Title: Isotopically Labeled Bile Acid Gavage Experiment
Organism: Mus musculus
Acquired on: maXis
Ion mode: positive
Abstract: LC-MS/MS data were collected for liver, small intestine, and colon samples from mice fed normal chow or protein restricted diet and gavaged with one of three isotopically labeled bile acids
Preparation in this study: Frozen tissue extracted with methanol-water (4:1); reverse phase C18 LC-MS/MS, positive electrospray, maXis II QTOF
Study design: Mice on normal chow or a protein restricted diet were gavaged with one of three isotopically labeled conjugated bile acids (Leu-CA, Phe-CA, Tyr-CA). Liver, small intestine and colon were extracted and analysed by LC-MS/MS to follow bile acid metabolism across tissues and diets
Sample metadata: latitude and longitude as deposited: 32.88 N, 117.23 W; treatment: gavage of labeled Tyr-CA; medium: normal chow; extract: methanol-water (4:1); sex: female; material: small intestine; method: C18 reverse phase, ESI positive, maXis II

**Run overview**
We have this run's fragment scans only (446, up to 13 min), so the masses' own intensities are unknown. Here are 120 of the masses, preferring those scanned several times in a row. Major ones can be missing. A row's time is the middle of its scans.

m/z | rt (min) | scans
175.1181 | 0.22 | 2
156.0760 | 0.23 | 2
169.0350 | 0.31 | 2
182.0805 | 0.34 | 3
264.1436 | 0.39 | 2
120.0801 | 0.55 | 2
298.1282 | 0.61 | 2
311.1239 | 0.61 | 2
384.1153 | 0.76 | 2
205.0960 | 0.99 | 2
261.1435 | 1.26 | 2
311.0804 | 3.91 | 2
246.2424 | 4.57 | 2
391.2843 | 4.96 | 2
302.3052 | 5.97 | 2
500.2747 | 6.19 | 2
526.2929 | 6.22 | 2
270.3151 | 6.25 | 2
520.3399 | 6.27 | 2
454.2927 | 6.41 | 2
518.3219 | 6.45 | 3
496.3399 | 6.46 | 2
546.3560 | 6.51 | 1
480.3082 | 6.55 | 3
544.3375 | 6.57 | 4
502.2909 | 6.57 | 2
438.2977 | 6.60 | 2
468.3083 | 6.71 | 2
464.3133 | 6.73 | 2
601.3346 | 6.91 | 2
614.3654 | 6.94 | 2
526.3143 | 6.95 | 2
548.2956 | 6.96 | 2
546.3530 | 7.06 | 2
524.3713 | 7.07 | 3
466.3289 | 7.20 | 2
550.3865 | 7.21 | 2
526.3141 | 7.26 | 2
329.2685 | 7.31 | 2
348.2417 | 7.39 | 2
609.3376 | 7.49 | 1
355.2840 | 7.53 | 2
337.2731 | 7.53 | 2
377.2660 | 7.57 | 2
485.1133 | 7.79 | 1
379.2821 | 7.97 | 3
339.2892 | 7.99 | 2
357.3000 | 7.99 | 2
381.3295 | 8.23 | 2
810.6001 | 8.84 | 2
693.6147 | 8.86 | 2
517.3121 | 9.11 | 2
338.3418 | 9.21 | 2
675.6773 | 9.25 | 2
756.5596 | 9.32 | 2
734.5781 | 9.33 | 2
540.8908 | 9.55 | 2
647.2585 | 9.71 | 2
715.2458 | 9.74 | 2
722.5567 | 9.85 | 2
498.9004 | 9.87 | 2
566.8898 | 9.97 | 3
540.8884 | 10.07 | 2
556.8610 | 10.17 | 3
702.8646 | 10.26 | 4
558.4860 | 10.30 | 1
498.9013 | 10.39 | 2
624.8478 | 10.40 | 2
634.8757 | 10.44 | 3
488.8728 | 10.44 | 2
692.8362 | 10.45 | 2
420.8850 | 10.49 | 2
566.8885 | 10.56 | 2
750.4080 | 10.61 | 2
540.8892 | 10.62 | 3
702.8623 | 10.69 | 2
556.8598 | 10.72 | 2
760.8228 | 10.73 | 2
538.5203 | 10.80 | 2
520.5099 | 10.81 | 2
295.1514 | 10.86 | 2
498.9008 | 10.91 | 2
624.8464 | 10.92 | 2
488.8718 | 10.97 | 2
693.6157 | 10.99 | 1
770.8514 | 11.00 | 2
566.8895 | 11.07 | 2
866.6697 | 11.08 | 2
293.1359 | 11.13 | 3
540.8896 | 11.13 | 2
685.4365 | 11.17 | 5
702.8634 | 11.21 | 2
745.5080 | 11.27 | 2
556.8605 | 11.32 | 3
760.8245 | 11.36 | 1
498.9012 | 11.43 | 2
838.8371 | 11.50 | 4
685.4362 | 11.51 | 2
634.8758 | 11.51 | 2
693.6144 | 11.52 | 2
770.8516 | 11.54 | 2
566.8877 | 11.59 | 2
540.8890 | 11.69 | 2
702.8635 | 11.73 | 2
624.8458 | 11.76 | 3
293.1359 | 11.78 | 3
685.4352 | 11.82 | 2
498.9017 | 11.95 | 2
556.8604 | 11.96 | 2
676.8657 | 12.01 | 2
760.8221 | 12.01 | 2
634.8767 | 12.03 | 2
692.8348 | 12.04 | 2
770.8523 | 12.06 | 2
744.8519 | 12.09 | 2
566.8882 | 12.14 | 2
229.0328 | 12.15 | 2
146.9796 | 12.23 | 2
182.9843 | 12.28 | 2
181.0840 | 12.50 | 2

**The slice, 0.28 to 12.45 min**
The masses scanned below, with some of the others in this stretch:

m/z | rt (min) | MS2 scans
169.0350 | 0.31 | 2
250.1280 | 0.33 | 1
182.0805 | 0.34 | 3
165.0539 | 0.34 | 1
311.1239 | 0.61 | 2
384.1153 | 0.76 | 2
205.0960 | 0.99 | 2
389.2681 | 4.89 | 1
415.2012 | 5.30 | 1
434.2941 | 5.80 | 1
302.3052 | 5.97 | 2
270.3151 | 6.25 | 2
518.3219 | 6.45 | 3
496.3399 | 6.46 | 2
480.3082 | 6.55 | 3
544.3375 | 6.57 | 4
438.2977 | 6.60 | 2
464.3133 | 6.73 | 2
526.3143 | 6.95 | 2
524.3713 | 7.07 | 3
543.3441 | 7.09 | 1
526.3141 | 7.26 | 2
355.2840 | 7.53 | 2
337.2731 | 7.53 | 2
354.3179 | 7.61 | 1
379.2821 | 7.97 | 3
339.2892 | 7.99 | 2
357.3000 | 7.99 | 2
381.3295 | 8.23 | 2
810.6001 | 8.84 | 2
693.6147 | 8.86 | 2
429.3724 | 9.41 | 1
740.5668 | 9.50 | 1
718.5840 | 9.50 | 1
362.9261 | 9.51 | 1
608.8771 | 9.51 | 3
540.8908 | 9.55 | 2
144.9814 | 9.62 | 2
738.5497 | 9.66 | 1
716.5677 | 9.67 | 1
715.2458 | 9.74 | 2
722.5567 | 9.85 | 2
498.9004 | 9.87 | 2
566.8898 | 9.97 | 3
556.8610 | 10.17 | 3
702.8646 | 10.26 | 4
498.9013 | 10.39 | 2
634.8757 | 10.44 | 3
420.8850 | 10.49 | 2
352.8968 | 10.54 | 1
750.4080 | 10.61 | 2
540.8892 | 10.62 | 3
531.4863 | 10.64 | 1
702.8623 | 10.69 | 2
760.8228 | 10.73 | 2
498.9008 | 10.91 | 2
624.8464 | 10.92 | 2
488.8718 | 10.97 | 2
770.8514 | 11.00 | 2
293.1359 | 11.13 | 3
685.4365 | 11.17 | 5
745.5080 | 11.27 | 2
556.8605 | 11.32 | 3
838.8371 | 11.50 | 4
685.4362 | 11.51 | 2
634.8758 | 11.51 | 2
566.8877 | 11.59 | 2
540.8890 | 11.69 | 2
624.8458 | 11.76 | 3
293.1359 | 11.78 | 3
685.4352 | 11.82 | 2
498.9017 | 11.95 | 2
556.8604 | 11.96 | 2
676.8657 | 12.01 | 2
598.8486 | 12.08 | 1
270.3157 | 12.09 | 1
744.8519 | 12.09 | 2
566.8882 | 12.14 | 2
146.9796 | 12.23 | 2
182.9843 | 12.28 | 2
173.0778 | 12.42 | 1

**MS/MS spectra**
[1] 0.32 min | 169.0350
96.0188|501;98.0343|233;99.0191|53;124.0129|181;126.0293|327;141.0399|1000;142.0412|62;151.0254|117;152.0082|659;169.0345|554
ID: C5H4N4O3, seen as [M+H]+. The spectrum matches Uric acid, O=c1[nH]c(=O)c2[nH]c(=O)[nH]c2[nH]1 (MSI level 2). Compound class: Organoheterocyclic compounds > Imidazopyrimidines.
Peak formulas, by exact mass:
96.0188 C3H2N3O+ loss of C2H3NO2
98.0343 C3H4N3O+ loss of C2HNO2
124.0129 C4H2N3O2+ loss of CH3NO
126.0293 C4H4N3O2+ loss of HNCO
141.0399 C4H5N4O2+ loss of CO
169.0345 C5H5N4O3+ (precursor)

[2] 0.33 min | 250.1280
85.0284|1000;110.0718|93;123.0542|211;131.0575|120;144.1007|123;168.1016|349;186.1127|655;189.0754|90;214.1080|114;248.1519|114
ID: Fragments are those of a acylcarnitine. Mass fits CAR 3:0;O2, C10H19NO6, as [M+H]+. Only the carbons, unsaturation and extra oxygens of the chain are known.
Peak formulas, by exact mass:
85.0284 C4H5O2+
144.1007 C7H14NO2+
168.1016 C9H14NO2+
189.0754 C8H13O5+ loss of C2H7NO

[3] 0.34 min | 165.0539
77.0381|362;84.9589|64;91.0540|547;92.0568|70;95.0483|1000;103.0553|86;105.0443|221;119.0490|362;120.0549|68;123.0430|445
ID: The ion is C9H9O3+.
Peak formulas, by exact mass:
77.0381 C6H5+ loss of C3H4O3
91.0540 C7H7+ loss of C2H2O3
95.0483 C6H7O+ loss of C3H2O2
119.0490 C8H7O+ loss of CH2O2
123.0430 C7H7O2+ loss of C2H2O

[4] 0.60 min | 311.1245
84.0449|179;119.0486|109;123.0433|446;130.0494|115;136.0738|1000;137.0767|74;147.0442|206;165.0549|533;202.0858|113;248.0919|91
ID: Best ion formula, uncertain: C14H19N2O6+. A better scan would help confirm this.

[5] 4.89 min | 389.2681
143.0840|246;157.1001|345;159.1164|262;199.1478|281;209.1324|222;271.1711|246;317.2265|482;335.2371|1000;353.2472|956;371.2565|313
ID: The ion is C24H37O4+. Likely class: Steroids and steroid derivatives.
Peak formulas, by exact mass:
143.0840 C11H11+
157.1001 C12H13+
159.1164 C12H15+
199.1478 C15H19+
209.1324 C16H17+
353.2472 C24H33O2+ loss of 2 H2O
371.2565 C24H35O3+ loss of H2O

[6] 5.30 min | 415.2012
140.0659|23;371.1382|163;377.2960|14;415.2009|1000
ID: The ion is C26H27N2O3+. Likely class: Benzopyrans. A better scan would help confirm this.
Peak formulas, by exact mass:
371.1382 C23H19N2O3+ loss of C3H8
415.2009 C26H27N2O3+ (precursor)

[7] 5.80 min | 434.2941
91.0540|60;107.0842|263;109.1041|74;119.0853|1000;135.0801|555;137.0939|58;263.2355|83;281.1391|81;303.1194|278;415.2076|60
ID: Fragments with one fitting formula: 135.0801 C9H11O+, 119.0853 C9H11+, 91.0540 C7H7+. Formula: undetermined. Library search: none.

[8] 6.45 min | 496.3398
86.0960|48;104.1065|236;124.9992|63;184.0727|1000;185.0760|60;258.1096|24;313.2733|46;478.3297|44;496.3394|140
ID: Level 3: LPC 16:0 | C24H50NO7P | [M+H]+.
Peak formulas, by exact mass:
86.0960 C5H12N+
104.1065 C5H14NO+
124.9992 C2H6O4P+
184.0727 C5H15NO4P+
313.2733 C19H37O3+
496.3394 C24H51NO7P+ (precursor)

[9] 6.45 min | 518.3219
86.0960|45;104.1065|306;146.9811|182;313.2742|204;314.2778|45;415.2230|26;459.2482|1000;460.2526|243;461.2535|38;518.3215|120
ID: Appears at about the same time as scan 8, and the two masses fit one molecule, C24H50NO7P, as [M+H]+ there and [M+Na]+ here. The ion is then C24H50NNaO7P+.

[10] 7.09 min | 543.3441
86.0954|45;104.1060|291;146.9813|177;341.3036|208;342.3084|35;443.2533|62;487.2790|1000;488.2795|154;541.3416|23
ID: Precursor loses C4H8 to 487.2790. Fragments with one fitting formula: 104.1060 C5H14NO+. Commonly read as 104.1060 (choline), though other structures fit. Formula: undetermined. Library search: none.

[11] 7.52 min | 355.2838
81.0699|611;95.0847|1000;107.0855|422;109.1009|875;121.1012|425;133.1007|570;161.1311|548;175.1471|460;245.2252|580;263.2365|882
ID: [M+H]+ of MG 18:2, C21H38O4; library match, given at the level the spectrum supports. Compound class: monoacylglycerol.
Peak formulas, by exact mass:
81.0699 C6H9+
95.0847 C7H11+
107.0855 C8H11+
109.1009 C8H13+
121.1012 C9H13+
133.1007 C10H13+
161.1311 C12H17+
175.1471 C13H19+
245.2252 C18H29+
263.2365 C18H31O+ loss of C3H8O3

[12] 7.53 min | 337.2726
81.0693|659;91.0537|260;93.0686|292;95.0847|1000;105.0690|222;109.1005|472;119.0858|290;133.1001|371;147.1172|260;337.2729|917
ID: Elutes with scan 11, and the two masses fit one molecule, C21H38O4, as [M+H]+ there and [M+H-H2O]+ here. Tentatively the lipid MG 18:2 (C21H38O4, [M+H-H2O]+).
Peak formulas, by exact mass:
81.0693 C6H9+
91.0537 C7H7+
93.0686 C7H9+
95.0847 C7H11+
105.0690 C8H9+
109.1005 C8H13+
119.0858 C9H11+
133.1001 C10H13+
147.1172 C11H15+
337.2729 C21H37O3+ (precursor)

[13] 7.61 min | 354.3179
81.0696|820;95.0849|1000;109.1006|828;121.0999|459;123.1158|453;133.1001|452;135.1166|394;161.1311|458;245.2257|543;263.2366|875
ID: Fragments with one fitting formula: 135.1166 C10H15+, 133.1001 C10H13+, 123.1158 C9H15+, 109.1006 C8H13+, 95.0849 C7H11+, 81.0696 C6H9+. Formula: undetermined. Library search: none.

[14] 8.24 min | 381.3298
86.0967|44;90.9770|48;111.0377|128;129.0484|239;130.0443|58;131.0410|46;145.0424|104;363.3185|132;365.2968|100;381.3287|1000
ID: Precursor loses H2O to 363.3185. Formula: undetermined. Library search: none.

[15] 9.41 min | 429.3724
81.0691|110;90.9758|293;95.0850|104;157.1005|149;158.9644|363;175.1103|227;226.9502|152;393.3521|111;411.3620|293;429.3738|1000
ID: Fragments with one fitting formula: 157.1005 C12H13+, 95.0850 C7H11+, 81.0691 C6H9+. Formula: undetermined. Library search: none.

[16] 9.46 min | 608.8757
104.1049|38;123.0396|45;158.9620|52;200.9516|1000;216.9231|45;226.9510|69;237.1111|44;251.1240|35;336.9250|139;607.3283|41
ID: Likely inorganic or metal-containing ion.

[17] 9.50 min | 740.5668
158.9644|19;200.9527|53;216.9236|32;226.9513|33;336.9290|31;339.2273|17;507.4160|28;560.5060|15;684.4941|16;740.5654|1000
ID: Best ion formula, uncertain: C40H79NNaO9+. A better scan would help confirm this.

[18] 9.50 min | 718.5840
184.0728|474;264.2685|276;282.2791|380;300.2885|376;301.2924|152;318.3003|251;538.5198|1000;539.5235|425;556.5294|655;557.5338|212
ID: Precursor loses C6H10O5 to 556.5294, C6H12O6 to 538.5198. Formula: undetermined. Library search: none.

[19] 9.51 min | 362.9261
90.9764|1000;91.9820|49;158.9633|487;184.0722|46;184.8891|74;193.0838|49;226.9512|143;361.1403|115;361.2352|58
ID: Likely salt cluster ion.

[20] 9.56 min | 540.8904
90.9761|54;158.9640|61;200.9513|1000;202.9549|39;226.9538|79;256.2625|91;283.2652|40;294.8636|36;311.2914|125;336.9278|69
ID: Likely inorganic or metal-containing ion.

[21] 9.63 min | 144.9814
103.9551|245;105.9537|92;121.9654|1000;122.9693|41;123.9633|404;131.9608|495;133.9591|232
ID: Likely inorganic or metal-containing ion.

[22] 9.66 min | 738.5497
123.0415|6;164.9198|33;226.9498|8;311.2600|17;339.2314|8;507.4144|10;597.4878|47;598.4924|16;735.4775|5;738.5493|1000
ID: Best ion formula, uncertain: C40H77NNaO9+. This ion alone may not settle the call.

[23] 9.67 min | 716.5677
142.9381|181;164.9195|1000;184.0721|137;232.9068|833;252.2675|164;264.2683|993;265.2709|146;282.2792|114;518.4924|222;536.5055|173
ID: Best ion formula, uncertain: C40H78NO9+. Much of the strong signal is not assigned to this ion.

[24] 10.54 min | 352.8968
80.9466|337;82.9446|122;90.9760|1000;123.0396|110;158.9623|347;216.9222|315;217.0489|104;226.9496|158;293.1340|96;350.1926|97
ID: Likely inorganic or metal-containing ion.

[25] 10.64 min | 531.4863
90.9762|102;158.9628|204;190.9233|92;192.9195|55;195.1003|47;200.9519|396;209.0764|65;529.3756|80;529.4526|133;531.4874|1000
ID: Formula: undetermined. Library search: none.

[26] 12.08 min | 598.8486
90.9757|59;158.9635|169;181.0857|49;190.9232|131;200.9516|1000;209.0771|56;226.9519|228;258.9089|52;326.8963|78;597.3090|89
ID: Likely inorganic or metal-containing ion.

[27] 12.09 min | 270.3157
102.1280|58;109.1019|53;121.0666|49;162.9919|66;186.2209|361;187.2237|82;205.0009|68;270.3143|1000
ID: The ion is C18H40N+. Likely class: Organonitrogen compounds. A better scan would help confirm this.
Peak formulas, by exact mass:
102.1280 C6H16N+
186.2209 C12H28N+ loss of C6H12
270.3143 C18H40N+ (precursor)

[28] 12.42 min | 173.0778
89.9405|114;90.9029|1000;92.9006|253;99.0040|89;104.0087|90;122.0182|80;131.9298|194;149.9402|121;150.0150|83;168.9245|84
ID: Likely inorganic or metal-containing ion.

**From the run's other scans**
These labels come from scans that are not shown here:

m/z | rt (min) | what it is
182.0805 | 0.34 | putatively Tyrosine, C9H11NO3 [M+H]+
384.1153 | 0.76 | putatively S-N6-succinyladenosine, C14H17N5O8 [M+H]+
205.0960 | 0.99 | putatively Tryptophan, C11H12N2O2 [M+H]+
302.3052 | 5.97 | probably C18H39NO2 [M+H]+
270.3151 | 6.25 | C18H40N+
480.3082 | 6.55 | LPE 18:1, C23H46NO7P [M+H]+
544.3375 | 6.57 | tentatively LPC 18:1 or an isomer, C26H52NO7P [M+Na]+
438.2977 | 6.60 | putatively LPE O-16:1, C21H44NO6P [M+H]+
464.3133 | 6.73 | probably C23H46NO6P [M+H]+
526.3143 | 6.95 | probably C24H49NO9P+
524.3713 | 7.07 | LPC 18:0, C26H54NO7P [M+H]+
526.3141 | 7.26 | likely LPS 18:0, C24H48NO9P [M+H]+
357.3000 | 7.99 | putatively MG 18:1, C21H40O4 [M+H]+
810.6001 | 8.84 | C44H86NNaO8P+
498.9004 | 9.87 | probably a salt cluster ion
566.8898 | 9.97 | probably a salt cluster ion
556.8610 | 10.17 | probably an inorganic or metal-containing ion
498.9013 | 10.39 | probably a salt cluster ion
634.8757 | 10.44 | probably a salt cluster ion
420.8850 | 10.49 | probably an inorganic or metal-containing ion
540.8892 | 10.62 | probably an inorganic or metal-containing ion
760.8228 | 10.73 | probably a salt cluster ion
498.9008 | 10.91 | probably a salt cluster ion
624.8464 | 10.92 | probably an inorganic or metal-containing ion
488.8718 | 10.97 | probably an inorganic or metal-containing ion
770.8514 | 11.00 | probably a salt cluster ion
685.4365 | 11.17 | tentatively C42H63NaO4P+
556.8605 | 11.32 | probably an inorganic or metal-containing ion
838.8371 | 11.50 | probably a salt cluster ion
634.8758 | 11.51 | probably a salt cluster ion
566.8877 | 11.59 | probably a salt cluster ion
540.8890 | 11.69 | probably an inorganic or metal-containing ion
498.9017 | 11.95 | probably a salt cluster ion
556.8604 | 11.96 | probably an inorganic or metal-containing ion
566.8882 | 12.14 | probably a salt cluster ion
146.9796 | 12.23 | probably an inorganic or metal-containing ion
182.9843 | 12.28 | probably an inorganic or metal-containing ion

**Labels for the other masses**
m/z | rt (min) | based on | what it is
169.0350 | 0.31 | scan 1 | putatively Uric acid, C5H4N4O3 [M+H]+
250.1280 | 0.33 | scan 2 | CAR 3:0;O2, C10H19NO6 [M+H]+
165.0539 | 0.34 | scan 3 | C9H9O3+
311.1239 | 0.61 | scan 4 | tentatively C14H19N2O6+
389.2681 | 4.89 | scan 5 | C24H37O4+
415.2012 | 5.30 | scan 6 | probably C26H27N2O3+
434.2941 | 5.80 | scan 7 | unlabelled
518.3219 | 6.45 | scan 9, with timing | probably [M+Na]+ of the molecule that gives 496.3399 (LPC 16:0)
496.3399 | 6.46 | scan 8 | LPC 16:0, C24H50NO7P [M+H]+
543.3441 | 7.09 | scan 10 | unlabelled
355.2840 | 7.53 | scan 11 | putatively MG 18:2, C21H38O4 [M+H]+
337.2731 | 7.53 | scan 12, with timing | probably [M+H-H2O]+ of the molecule that gives 355.2840 (putatively MG 18:2)
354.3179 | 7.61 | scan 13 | unlabelled
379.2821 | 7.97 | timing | probably [M+Na]+ of the molecule that gives 357.3000 (putatively MG 18:1)
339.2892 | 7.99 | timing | probably [M+H-H2O]+ of the molecule that gives 357.3000 (putatively MG 18:1)
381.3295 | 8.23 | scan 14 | unlabelled
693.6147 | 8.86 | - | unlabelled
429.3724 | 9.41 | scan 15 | unlabelled
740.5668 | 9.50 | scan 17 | tentatively C40H79NNaO9+
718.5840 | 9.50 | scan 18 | unlabelled
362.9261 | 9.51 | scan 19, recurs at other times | probably a salt cluster ion (perhaps background, or a peak's tail)
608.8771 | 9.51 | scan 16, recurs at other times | probably an inorganic or metal-containing ion (perhaps background, or a peak's tail)
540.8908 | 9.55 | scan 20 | probably an inorganic or metal-containing ion
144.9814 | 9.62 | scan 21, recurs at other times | probably an inorganic or metal-containing ion (perhaps background, or a peak's tail)
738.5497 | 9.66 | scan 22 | tentatively C40H77NNaO9+
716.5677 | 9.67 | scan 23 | tentatively C40H78NO9+ (the spectrum may be mixed)
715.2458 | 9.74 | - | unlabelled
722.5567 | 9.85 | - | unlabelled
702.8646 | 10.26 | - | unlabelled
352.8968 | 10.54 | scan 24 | probably an inorganic or metal-containing ion
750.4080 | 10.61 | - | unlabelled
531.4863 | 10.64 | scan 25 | unlabelled
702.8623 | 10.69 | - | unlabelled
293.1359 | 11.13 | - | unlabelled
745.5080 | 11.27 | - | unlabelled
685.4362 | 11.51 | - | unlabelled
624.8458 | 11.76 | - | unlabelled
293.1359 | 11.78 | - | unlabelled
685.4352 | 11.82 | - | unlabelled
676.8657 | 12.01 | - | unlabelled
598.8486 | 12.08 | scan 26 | probably an inorganic or metal-containing ion
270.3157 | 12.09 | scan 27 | probably C18H40N+
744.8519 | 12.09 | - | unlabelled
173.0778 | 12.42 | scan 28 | probably an inorganic or metal-containing ion

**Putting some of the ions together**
- At 6.46 min, 2 masses probably come from one molecule, LPC 16:0 (C24H50NO7P): 496.3399 [M+H]+ and 518.3219 [M+Na]+.
- At 7.53 min, 2 masses probably come from one molecule, putatively MG 18:2 (C21H38O4): 355.2840 [M+H]+ and 337.2731 [M+H-H2O]+.
- At 7.99 min, 3 masses probably come from one molecule, putatively MG 18:1 (C21H40O4): 357.3000 [M+H]+, 379.2821 [M+Na]+ and 339.2892 [M+H-H2O]+.